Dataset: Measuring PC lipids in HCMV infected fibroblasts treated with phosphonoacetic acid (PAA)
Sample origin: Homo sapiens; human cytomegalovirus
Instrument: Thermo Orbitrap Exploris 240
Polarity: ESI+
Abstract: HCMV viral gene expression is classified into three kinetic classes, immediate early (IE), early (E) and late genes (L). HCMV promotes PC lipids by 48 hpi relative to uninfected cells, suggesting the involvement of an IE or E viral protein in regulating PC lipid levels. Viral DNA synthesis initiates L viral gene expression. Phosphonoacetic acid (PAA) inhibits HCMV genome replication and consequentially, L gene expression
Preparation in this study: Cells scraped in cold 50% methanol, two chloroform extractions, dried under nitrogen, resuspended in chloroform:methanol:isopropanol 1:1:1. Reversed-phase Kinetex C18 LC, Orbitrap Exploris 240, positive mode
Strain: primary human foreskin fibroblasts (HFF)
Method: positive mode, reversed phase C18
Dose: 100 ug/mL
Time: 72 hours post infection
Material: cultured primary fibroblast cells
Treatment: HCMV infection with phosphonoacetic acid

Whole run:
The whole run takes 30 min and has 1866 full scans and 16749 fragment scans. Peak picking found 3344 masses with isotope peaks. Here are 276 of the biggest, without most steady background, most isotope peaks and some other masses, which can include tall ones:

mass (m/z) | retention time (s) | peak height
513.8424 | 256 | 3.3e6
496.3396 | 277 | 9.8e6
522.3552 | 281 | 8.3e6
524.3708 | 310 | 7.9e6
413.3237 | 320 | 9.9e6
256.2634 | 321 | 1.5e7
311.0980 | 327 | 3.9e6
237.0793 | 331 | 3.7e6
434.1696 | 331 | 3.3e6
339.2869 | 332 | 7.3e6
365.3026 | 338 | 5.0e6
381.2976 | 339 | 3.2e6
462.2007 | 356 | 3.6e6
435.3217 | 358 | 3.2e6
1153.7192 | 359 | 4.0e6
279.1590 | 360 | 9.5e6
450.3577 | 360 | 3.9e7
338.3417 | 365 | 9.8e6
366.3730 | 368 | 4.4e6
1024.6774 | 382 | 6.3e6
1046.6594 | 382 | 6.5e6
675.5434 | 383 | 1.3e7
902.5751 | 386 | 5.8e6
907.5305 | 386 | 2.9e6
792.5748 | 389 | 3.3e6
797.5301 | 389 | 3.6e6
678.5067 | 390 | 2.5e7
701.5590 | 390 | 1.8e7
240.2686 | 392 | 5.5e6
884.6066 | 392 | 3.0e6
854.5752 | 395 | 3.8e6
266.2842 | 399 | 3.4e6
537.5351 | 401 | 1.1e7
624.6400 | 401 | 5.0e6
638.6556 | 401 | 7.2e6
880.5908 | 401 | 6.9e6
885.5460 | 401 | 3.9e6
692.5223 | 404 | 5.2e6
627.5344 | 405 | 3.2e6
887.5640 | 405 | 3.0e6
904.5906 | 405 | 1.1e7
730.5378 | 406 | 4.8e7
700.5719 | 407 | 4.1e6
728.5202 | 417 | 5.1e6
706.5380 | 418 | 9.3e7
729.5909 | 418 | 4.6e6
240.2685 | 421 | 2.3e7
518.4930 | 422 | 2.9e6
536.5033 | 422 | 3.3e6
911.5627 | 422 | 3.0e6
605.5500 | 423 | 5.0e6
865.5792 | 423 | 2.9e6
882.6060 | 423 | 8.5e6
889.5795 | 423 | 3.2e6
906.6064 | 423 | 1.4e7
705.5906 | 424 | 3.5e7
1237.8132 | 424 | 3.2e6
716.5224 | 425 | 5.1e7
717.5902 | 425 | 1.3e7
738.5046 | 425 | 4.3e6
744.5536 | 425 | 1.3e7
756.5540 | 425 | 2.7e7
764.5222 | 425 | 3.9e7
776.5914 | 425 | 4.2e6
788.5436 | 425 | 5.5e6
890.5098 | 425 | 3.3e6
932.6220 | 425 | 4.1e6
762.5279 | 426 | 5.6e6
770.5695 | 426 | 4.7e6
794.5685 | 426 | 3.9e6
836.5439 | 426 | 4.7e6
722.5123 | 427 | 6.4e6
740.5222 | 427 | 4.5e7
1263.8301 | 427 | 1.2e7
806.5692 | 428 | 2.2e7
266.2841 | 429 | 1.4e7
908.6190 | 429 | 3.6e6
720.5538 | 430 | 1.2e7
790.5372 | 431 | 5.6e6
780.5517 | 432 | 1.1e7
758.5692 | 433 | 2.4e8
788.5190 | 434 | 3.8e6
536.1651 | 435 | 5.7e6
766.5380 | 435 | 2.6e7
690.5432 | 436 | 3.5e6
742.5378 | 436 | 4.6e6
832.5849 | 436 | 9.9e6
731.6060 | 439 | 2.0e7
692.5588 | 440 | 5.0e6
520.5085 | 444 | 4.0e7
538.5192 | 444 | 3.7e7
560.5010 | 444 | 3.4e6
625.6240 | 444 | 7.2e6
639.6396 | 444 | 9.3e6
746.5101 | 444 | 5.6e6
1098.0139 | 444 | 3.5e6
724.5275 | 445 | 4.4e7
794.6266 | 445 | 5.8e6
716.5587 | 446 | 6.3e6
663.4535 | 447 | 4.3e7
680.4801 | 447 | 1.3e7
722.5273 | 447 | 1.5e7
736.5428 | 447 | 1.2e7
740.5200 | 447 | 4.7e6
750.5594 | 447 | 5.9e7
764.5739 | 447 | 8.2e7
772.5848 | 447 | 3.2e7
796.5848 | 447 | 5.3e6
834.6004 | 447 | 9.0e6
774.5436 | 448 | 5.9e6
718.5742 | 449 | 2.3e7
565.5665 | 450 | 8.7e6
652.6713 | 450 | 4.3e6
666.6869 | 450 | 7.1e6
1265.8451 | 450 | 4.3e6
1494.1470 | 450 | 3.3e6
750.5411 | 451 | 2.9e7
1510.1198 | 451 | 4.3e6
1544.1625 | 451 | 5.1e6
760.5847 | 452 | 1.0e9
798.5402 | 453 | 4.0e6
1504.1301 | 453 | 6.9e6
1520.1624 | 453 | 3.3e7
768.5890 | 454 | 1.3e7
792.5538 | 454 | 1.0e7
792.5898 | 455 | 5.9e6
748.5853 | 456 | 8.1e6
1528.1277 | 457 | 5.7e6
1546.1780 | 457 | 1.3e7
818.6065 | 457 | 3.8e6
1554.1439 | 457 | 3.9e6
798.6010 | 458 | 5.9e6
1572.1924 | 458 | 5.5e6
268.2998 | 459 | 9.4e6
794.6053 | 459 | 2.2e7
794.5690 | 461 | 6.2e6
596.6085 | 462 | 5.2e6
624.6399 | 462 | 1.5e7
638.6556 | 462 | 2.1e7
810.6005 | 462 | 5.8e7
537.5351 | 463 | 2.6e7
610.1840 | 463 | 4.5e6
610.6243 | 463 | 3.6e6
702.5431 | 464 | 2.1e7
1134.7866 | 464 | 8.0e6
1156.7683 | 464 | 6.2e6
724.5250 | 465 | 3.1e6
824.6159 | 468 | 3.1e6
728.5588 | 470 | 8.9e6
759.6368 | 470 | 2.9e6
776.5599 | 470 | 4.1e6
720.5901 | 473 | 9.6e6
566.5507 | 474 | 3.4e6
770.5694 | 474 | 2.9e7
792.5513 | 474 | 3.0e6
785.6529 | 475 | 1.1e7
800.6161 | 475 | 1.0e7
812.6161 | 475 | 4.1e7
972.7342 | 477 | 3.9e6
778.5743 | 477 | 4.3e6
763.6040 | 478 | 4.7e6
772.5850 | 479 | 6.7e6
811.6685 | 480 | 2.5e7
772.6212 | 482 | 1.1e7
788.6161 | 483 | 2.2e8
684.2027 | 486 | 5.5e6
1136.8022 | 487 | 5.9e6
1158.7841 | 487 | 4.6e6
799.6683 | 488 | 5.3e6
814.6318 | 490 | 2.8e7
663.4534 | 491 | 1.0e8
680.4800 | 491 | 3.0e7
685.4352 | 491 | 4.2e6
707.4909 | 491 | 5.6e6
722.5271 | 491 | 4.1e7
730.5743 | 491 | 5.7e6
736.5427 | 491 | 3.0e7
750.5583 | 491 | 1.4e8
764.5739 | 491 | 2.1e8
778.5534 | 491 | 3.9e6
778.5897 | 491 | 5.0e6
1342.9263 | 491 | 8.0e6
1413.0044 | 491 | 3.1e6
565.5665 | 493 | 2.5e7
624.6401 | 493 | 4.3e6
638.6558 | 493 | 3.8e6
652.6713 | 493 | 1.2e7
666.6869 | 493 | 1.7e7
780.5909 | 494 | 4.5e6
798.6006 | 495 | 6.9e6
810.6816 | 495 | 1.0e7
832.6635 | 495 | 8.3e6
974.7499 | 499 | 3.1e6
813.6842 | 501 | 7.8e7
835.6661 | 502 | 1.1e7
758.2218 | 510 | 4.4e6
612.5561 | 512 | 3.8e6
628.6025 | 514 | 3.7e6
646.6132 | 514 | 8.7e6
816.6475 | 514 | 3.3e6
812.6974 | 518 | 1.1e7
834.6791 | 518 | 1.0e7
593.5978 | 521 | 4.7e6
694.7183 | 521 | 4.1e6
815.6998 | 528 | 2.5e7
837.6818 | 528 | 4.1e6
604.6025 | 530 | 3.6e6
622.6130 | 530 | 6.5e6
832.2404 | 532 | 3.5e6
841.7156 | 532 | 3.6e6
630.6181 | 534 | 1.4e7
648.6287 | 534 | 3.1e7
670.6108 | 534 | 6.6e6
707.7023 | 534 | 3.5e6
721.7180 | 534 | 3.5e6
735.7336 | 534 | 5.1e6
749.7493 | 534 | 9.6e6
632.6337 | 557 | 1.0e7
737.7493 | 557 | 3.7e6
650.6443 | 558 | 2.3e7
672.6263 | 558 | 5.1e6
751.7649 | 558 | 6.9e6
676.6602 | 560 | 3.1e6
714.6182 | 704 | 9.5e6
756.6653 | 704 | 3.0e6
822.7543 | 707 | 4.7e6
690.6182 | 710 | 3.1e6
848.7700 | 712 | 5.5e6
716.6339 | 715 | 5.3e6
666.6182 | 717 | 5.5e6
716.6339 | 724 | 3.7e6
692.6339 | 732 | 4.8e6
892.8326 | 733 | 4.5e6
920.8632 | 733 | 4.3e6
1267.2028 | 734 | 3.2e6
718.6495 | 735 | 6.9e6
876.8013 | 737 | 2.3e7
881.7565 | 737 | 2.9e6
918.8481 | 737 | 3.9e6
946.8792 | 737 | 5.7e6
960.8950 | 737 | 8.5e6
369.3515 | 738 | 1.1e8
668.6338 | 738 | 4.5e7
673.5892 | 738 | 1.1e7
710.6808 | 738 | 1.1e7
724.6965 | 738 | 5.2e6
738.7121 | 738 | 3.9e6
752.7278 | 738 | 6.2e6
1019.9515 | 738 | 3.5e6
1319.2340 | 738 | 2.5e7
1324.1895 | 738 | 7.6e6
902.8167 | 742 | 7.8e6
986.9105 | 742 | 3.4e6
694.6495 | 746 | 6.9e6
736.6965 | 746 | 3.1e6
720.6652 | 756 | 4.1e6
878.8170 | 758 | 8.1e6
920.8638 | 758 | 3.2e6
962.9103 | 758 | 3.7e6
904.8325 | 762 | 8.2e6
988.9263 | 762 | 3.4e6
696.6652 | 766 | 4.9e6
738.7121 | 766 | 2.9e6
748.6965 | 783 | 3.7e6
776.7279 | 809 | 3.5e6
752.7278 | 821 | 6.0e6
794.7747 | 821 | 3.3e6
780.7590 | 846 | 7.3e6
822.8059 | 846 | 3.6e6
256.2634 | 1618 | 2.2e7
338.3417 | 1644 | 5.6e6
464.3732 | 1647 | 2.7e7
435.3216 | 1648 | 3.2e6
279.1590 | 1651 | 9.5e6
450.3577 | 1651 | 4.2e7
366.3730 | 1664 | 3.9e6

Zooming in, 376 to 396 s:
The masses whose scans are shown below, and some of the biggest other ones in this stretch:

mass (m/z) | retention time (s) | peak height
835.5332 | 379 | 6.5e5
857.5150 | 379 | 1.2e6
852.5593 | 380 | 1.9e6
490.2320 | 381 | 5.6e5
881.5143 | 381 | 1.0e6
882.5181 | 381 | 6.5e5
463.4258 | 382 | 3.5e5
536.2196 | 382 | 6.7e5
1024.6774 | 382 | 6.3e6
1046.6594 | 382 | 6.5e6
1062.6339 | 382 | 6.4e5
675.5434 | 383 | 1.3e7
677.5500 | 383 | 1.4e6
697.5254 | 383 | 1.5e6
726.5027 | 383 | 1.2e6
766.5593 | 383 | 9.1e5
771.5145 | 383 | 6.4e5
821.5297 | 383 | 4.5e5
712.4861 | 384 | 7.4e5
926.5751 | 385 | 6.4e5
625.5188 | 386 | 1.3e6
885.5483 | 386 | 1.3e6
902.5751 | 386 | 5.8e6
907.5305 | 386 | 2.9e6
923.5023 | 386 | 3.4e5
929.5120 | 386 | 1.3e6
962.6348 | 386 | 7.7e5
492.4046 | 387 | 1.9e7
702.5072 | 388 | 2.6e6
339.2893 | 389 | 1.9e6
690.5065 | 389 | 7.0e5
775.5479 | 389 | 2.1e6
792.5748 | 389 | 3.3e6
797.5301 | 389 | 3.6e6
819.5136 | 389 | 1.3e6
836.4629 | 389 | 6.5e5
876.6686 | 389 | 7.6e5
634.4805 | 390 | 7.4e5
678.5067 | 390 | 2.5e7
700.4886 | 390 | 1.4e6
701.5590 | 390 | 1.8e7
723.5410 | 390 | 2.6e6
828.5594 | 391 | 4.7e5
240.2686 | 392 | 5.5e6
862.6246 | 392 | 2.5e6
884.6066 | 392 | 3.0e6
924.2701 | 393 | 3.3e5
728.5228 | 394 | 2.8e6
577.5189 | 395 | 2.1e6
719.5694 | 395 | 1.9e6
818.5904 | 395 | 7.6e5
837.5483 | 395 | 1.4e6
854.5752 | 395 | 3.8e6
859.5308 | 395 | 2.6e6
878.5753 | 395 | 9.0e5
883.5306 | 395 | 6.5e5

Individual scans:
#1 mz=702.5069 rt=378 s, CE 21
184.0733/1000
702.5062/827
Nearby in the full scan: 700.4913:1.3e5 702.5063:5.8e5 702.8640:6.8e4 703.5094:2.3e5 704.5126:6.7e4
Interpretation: Lipid PC 30:2 (C38H72NO8P, [M+H]+); chains and positions are not fixed. This scan alone may not settle the call.
Annotated peaks: 184.0733 = C5H15NO4P+; 702.5062 = precursor

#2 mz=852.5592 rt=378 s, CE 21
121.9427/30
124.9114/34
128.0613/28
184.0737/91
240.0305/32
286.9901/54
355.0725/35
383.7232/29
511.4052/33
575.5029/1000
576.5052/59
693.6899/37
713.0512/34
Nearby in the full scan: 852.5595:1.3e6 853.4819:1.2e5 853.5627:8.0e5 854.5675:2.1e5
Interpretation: Fragments are those of a phosphatidylinositol. Mass fits PI 34:2, C43H79O13P, as [M+NH4]+.
Annotated peaks: 575.5029 = C37H67O4+

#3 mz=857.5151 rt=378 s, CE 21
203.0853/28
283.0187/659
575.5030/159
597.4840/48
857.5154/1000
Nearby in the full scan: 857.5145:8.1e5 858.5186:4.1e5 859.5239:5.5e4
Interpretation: Elutes with scan 2, and the two masses fit one molecule, C43H79O13P, as [M+NH4]+ there and [M+Na]+ here. The ion is then C43H79NaO13P+.
Annotated peaks: 203.0853 = C16H11+; 283.0187 = C6H13NaO9P+; 575.5030 = C37H67O4+; 857.5154 = precursor

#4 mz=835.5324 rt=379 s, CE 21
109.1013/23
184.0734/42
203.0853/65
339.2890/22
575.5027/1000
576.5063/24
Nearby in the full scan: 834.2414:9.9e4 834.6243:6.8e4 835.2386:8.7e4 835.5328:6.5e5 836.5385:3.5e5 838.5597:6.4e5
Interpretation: Elutes with scan 2, and together they fit one molecule, C43H79O13P, as [M+NH4]+ there and [M+H]+ here. The ion is then C43H80O13P+.
Annotated peaks: 203.0853 = C16H11+; 575.5027 = C37H67O4+

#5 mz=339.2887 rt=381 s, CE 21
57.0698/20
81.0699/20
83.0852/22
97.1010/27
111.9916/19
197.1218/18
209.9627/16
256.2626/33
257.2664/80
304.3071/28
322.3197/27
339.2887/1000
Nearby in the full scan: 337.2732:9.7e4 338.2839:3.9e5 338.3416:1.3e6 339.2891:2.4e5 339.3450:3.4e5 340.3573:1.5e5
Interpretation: Ion formula C21H39O3+; adduct and structure open. This scan alone may not settle the call. The spectrum may be mixed.

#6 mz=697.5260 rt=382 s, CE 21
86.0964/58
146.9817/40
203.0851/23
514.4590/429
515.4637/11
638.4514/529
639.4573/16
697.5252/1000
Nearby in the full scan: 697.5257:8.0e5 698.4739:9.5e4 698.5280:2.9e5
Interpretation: Lipid SM 32:1;O2 (C37H75N2O6P, [M+Na]+); chains and positions are not fixed.
Annotated peaks: 86.0964 = C5H12N+; 146.9817 = C2H5NaO4P+; 203.0851 = C16H11+; 514.4590 = C32H61NNaO2+; 638.4514 = C34H66NNaO6P+; 697.5252 = precursor

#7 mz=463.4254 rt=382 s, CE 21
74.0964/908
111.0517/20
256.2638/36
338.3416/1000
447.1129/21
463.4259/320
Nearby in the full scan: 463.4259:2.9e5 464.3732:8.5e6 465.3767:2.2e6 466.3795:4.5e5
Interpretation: Ion formula C29H55N2O2+; adduct and structure open.
Structure candidates for C29H54N2O2 [M+H]+, most likely first: 0.27 N-cyclohexyl-N-(cyclohexylcarbamoyl)hexadecanamide, CCCCCCCCCCCCCCCC(=O)N(C(=O)NC1CCCCC1)C1CCCCC1; 0.73 something else
Annotated peaks: 74.0964 = C4H12N+; 338.3416 = C22H44NO+; 463.4259 = precursor

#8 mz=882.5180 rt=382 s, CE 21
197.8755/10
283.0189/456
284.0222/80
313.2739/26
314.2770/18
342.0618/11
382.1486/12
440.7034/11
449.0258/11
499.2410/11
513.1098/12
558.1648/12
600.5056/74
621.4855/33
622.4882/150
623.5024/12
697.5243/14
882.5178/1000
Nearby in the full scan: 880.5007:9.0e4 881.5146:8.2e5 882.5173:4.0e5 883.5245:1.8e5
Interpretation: Probably PI 36:4, C45H79O13P, as [M+Na]+. The selected precursor is its M+1 isotope peak.

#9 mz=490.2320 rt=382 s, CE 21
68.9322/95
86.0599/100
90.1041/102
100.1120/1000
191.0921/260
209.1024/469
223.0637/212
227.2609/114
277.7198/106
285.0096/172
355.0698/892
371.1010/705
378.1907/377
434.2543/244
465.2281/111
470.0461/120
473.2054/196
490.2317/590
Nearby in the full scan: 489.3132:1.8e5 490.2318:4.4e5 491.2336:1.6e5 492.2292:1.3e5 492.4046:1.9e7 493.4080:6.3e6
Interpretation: Mass differences fit NH3 to 473.2054. Formula: undetermined. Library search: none.

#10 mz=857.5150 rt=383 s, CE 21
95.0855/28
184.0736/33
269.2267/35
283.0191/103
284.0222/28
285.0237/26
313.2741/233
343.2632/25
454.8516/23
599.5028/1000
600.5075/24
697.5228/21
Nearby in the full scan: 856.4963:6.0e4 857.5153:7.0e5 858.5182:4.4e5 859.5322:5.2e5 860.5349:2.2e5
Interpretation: Comes out with scan 2, and the two masses fit one molecule, C43H79O13P, as [M+NH4]+ there and [M+Na]+ here. So this ion is probably C43H79NaO13P+.
Annotated peaks: 283.0191 = C6H13NaO9P+; 313.2741 = C19H37O3+; 599.5028 = C39H67O4+

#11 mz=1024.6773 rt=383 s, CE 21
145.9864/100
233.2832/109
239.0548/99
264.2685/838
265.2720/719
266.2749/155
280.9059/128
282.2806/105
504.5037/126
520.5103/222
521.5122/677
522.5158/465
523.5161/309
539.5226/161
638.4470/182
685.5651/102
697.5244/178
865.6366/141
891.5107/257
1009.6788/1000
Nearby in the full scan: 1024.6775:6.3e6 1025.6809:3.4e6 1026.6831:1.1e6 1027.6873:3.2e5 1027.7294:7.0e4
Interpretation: Ion formula C52H98NO18+; adduct and structure open. Much of the strong signal is not assigned to this ion.

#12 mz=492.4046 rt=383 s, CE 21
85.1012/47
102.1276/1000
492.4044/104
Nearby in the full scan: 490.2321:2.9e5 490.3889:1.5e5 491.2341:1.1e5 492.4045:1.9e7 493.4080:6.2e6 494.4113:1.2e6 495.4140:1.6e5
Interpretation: Tentatively CCCCCCNC(=O)CCC(C)C1CCC2C3C(O)CC4CC(O)CCC4(C)C3CC(O)C12C (C30H53NO4, [M+H]+).
Structure candidates for C30H53NO4 [M+H]+, most likely first: 0.51 CCCCCCNC(=O)CCC(C)C1CCC2C3C(O)CC4CC(O)CCC4(C)C3CC(O)C12C; 0.04 CCCCCCNC(=O)CCC(C)C1CCC2C3C(O)C(O)C4CC(O)CCC4(C)C3CCC12C (in silico); 0.45 something else
Annotated peaks: 85.1012 = C6H13+; 102.1276 = C6H16N+; 492.4044 = precursor

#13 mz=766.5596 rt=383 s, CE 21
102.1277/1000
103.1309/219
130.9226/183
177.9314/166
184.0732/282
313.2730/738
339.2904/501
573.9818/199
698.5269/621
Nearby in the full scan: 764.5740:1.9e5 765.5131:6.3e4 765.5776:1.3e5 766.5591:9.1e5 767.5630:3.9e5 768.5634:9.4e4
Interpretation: Best ion formula, uncertain: C40H81NO10P+. Likely class: Glycerophospholipids. Another ion of the same compound would help confirm this.
Annotated peaks: 184.0732 = C5H15NO4P+; 313.2730 = C19H37O3+

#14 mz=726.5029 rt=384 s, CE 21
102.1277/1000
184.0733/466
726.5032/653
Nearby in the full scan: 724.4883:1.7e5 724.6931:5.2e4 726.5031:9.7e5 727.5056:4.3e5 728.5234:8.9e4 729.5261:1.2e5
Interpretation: Lipid PC 30:1 (C38H74NO8P, [M+Na]+); chains and positions are not fixed. This scan alone may not settle the call.
Annotated peaks: 102.1277 = C6H16N+; 726.5032 = precursor

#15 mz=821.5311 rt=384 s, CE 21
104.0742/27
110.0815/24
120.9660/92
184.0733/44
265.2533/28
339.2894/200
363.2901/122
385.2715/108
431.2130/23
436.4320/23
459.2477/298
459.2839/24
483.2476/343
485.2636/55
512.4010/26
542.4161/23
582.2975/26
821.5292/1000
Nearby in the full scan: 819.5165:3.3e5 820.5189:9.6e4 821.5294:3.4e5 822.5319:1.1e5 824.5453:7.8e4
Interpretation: Best ion formula, uncertain: C44H79NaO10P+.
Annotated peaks: 265.2533 = C18H33O+; 339.2894 = C21H39O3+; 363.2901 = C23H39O3+; 459.2477 = C21H41NaO7P+; 459.2839 = C22H45NaO6P+; 483.2476 = C23H41NaO7P+; 485.2636 = C23H43NaO7P+; 821.5292 = precursor

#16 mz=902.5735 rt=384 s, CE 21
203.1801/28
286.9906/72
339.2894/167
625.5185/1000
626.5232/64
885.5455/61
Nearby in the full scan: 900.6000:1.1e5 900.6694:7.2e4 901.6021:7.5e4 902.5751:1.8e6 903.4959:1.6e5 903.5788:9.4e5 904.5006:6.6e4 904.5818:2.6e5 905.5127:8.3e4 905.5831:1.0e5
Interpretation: PI 38:5, C47H81O13P, [M+NH4]+; phosphatidylinositol by its class-specific fragments.
Annotated peaks: 339.2894 = C21H39O3+; 625.5185 = C41H69O4+

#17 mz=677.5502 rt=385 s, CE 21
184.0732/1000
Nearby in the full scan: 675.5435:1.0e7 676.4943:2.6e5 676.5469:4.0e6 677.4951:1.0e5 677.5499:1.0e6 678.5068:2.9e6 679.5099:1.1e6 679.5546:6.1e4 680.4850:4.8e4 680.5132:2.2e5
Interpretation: Best ion formula, uncertain: C37H76N2O6P+. The selected precursor is its M+2 isotope peak.

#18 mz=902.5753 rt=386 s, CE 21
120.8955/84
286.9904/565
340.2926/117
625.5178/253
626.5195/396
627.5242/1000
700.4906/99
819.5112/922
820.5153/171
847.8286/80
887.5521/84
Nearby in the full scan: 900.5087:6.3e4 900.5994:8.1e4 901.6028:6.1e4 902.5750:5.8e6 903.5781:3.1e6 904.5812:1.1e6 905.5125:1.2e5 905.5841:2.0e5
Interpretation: Ion formula C47H85NO13P+; adduct and structure open. Another ion of the same compound would help confirm this.

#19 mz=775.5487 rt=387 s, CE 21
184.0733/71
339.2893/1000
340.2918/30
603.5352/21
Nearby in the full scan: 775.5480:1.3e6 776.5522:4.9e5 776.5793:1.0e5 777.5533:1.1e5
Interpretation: Ion C42H80O10P+, likely [M+H]+ of C42H79O10P; structure open. Likely class: Glycerophospholipids.
Annotated peaks: 339.2893 = C21H39O3+

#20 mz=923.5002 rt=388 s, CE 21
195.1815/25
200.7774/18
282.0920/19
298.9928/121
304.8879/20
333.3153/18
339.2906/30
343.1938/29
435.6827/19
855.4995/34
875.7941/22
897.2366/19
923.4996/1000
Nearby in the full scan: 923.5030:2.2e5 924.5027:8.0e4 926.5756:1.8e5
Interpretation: Elutes with scan 16, and the two masses fit one molecule, C47H81O13P, as [M+NH4]+ there and [M+K]+ here. Without that clue: Best ion formula, uncertain: C45H82KNaO13P+. Another ion of the same compound would help confirm this.

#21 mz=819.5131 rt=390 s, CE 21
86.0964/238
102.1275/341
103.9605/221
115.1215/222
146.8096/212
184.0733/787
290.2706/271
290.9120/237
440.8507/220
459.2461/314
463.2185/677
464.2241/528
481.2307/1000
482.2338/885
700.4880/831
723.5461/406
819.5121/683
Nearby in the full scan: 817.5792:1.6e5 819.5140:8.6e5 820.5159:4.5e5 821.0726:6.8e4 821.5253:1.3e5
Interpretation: Comes out with scan 19, and together they fit one molecule, C42H79O10P, as [M+H]+ there and [M+2Na-H]+ here. Without that clue: Formula: undetermined. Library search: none.

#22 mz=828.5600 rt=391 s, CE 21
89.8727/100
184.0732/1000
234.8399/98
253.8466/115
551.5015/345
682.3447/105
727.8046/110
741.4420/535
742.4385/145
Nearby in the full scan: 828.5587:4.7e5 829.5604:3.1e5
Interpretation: Best ion formula, uncertain: C41H83NO13P+.

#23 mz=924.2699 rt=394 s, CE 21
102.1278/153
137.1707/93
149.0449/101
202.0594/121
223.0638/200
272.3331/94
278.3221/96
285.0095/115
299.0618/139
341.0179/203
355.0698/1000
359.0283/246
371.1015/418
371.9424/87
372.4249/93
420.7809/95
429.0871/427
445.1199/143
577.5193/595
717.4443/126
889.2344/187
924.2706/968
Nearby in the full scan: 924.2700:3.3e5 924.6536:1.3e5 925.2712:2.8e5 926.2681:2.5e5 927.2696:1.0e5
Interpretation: Likely siloxane background ion.

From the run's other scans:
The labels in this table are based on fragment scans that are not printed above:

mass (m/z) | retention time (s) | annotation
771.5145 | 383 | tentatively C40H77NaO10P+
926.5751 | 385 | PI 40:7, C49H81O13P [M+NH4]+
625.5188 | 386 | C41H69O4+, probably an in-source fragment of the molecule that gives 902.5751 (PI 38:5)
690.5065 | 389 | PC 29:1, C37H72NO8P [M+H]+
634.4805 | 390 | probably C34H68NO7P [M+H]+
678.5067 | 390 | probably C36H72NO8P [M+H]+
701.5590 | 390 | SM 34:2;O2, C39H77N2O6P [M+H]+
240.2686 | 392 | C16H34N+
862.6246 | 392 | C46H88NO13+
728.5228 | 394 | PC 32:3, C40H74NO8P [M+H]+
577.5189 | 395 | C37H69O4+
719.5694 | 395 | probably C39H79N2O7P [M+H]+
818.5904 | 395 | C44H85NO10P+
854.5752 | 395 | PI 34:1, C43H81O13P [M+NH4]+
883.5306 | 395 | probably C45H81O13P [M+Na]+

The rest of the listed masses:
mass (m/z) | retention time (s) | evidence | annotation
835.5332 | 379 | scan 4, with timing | probably [M+H]+ of the molecule that gives 852.5593 (PI 34:2)
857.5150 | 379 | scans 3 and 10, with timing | probably [M+Na]+ of the molecule that gives 852.5593 (PI 34:2)
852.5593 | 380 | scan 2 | PI 34:2, C43H79O13P [M+NH4]+
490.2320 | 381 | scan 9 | no label
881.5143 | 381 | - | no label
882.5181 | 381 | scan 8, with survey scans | probably an isotope peak of 881.5143
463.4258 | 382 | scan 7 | C29H55N2O2+
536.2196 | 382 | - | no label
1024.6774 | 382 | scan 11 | probably C52H98NO18+ (the spectrum may be mixed), which with 1046.6594 and 1062.6339 fits [M+H]+ of C52H97NO18
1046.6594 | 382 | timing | probably [M+Na]+ of the molecule that gives 1024.6774 (C52H97NO18)
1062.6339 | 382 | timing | probably [M+K]+ of the molecule that gives 1024.6774 (C52H97NO18)
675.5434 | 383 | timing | probably [M+H]+ of the molecule that gives 697.5254 (SM 32:1;O2)
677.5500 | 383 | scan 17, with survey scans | probably an isotope peak of 675.5434
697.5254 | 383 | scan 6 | SM 32:1;O2, C37H75N2O6P [M+Na]+
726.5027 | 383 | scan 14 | likely PC 30:1, C38H74NO8P [M+Na]+
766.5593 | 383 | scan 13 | tentatively C40H81NO10P+
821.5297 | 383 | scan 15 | tentatively C44H79NaO10P+
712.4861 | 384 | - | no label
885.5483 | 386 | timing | probably [M+H]+ of the molecule that gives 902.5751 (PI 38:5)
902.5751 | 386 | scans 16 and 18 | PI 38:5, C47H81O13P [M+NH4]+
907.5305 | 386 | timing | probably [M+Na]+ of the molecule that gives 902.5751 (PI 38:5)
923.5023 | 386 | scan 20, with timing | tentatively C45H82KNaO13P+, though it may just be [M+K]+ of the molecule that gives 902.5751 (PI 38:5)
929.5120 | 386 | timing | probably [M+2Na-H]+ of the molecule that gives 902.5751 (PI 38:5)
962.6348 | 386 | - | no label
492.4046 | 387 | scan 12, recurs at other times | tentatively CCCCCCNC(=O)CCC(C)C1CCC2C3C(O)CC4CC(O)CCC4(C)C3CC(O)C12C, C30H53NO4 [M+H]+ (perhaps background, or a peak's tail)
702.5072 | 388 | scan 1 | likely PC 30:2, C38H72NO8P [M+H]+
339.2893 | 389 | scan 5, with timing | C21H39O3+, probably an in-source fragment of the molecule that gives 775.5479 (C42H79O10P)
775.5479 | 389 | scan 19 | probably C42H79O10P [M+H]+
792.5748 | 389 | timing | probably [M+NH4]+ of the molecule that gives 775.5479 (C42H79O10P)
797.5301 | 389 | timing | probably [M+Na]+ of the molecule that gives 775.5479 (C42H79O10P)
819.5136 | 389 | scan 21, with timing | probably [M+2Na-H]+ of the molecule that gives 775.5479 (C42H79O10P)
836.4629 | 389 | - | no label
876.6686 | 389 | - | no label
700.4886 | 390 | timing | probably [M+Na]+ of the molecule that gives 678.5067 (C36H72NO8P)
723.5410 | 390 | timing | probably [M+Na]+ of the molecule that gives 701.5590 (SM 34:2;O2)
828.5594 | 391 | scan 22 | tentatively C41H83NO13P+
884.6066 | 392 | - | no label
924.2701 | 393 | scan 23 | probably a siloxane background ion
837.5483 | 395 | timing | probably [M+H]+ of the molecule that gives 854.5752 (PI 34:1)
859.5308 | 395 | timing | probably [M+Na]+ of the molecule that gives 854.5752 (PI 34:1)
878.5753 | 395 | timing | probably [M+NH4]+ of the molecule that gives 883.5306 (C45H81O13P)

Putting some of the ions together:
- At 380 s, 3 masses probably come from one molecule, PI 34:2 (C43H79O13P): 852.5593 [M+NH4]+, 835.5332 [M+H]+ and 857.5150 [M+Na]+.
- At 382 s, 3 masses probably come from one molecule, C52H97NO18: 1024.6774 [M+H]+, 1046.6594 [M+Na]+ and 1062.6339 [M+K]+.
- At 383 s, 2 masses probably come from one molecule, SM 32:1;O2 (C37H75N2O6P): 697.5254 [M+Na]+ and 675.5434 [M+H]+.
- At 386 s, 5 masses probably come from one molecule, PI 38:5 (C47H81O13P): 902.5751 [M+NH4]+, 885.5483 [M+H]+, 907.5305 [M+Na]+, 929.5120 [M+2Na-H]+ and 625.5188 fragment.
- At 389 s, 5 masses probably come from one molecule, C42H79O10P: 775.5479 [M+H]+, 797.5301 [M+Na]+, 792.5748 [M+NH4]+, 819.5136 [M+2Na-H]+ and 339.2893 fragment.
- At 390 s, 2 masses probably come from one molecule, SM 34:2;O2 (C39H77N2O6P): 701.5590 [M+H]+ and 723.5410 [M+Na]+.
- At 390 s, 2 masses probably come from one molecule, C36H72NO8P: 678.5067 [M+H]+ and 700.4886 [M+Na]+.
- At 395 s, 3 masses probably come from one molecule, PI 34:1 (C43H81O13P): 854.5752 [M+NH4]+, 837.5483 [M+H]+ and 859.5308 [M+Na]+.
- At 395 s, 2 masses probably come from one molecule, C45H81O13P: 883.5306 [M+Na]+ and 878.5753 [M+NH4]+.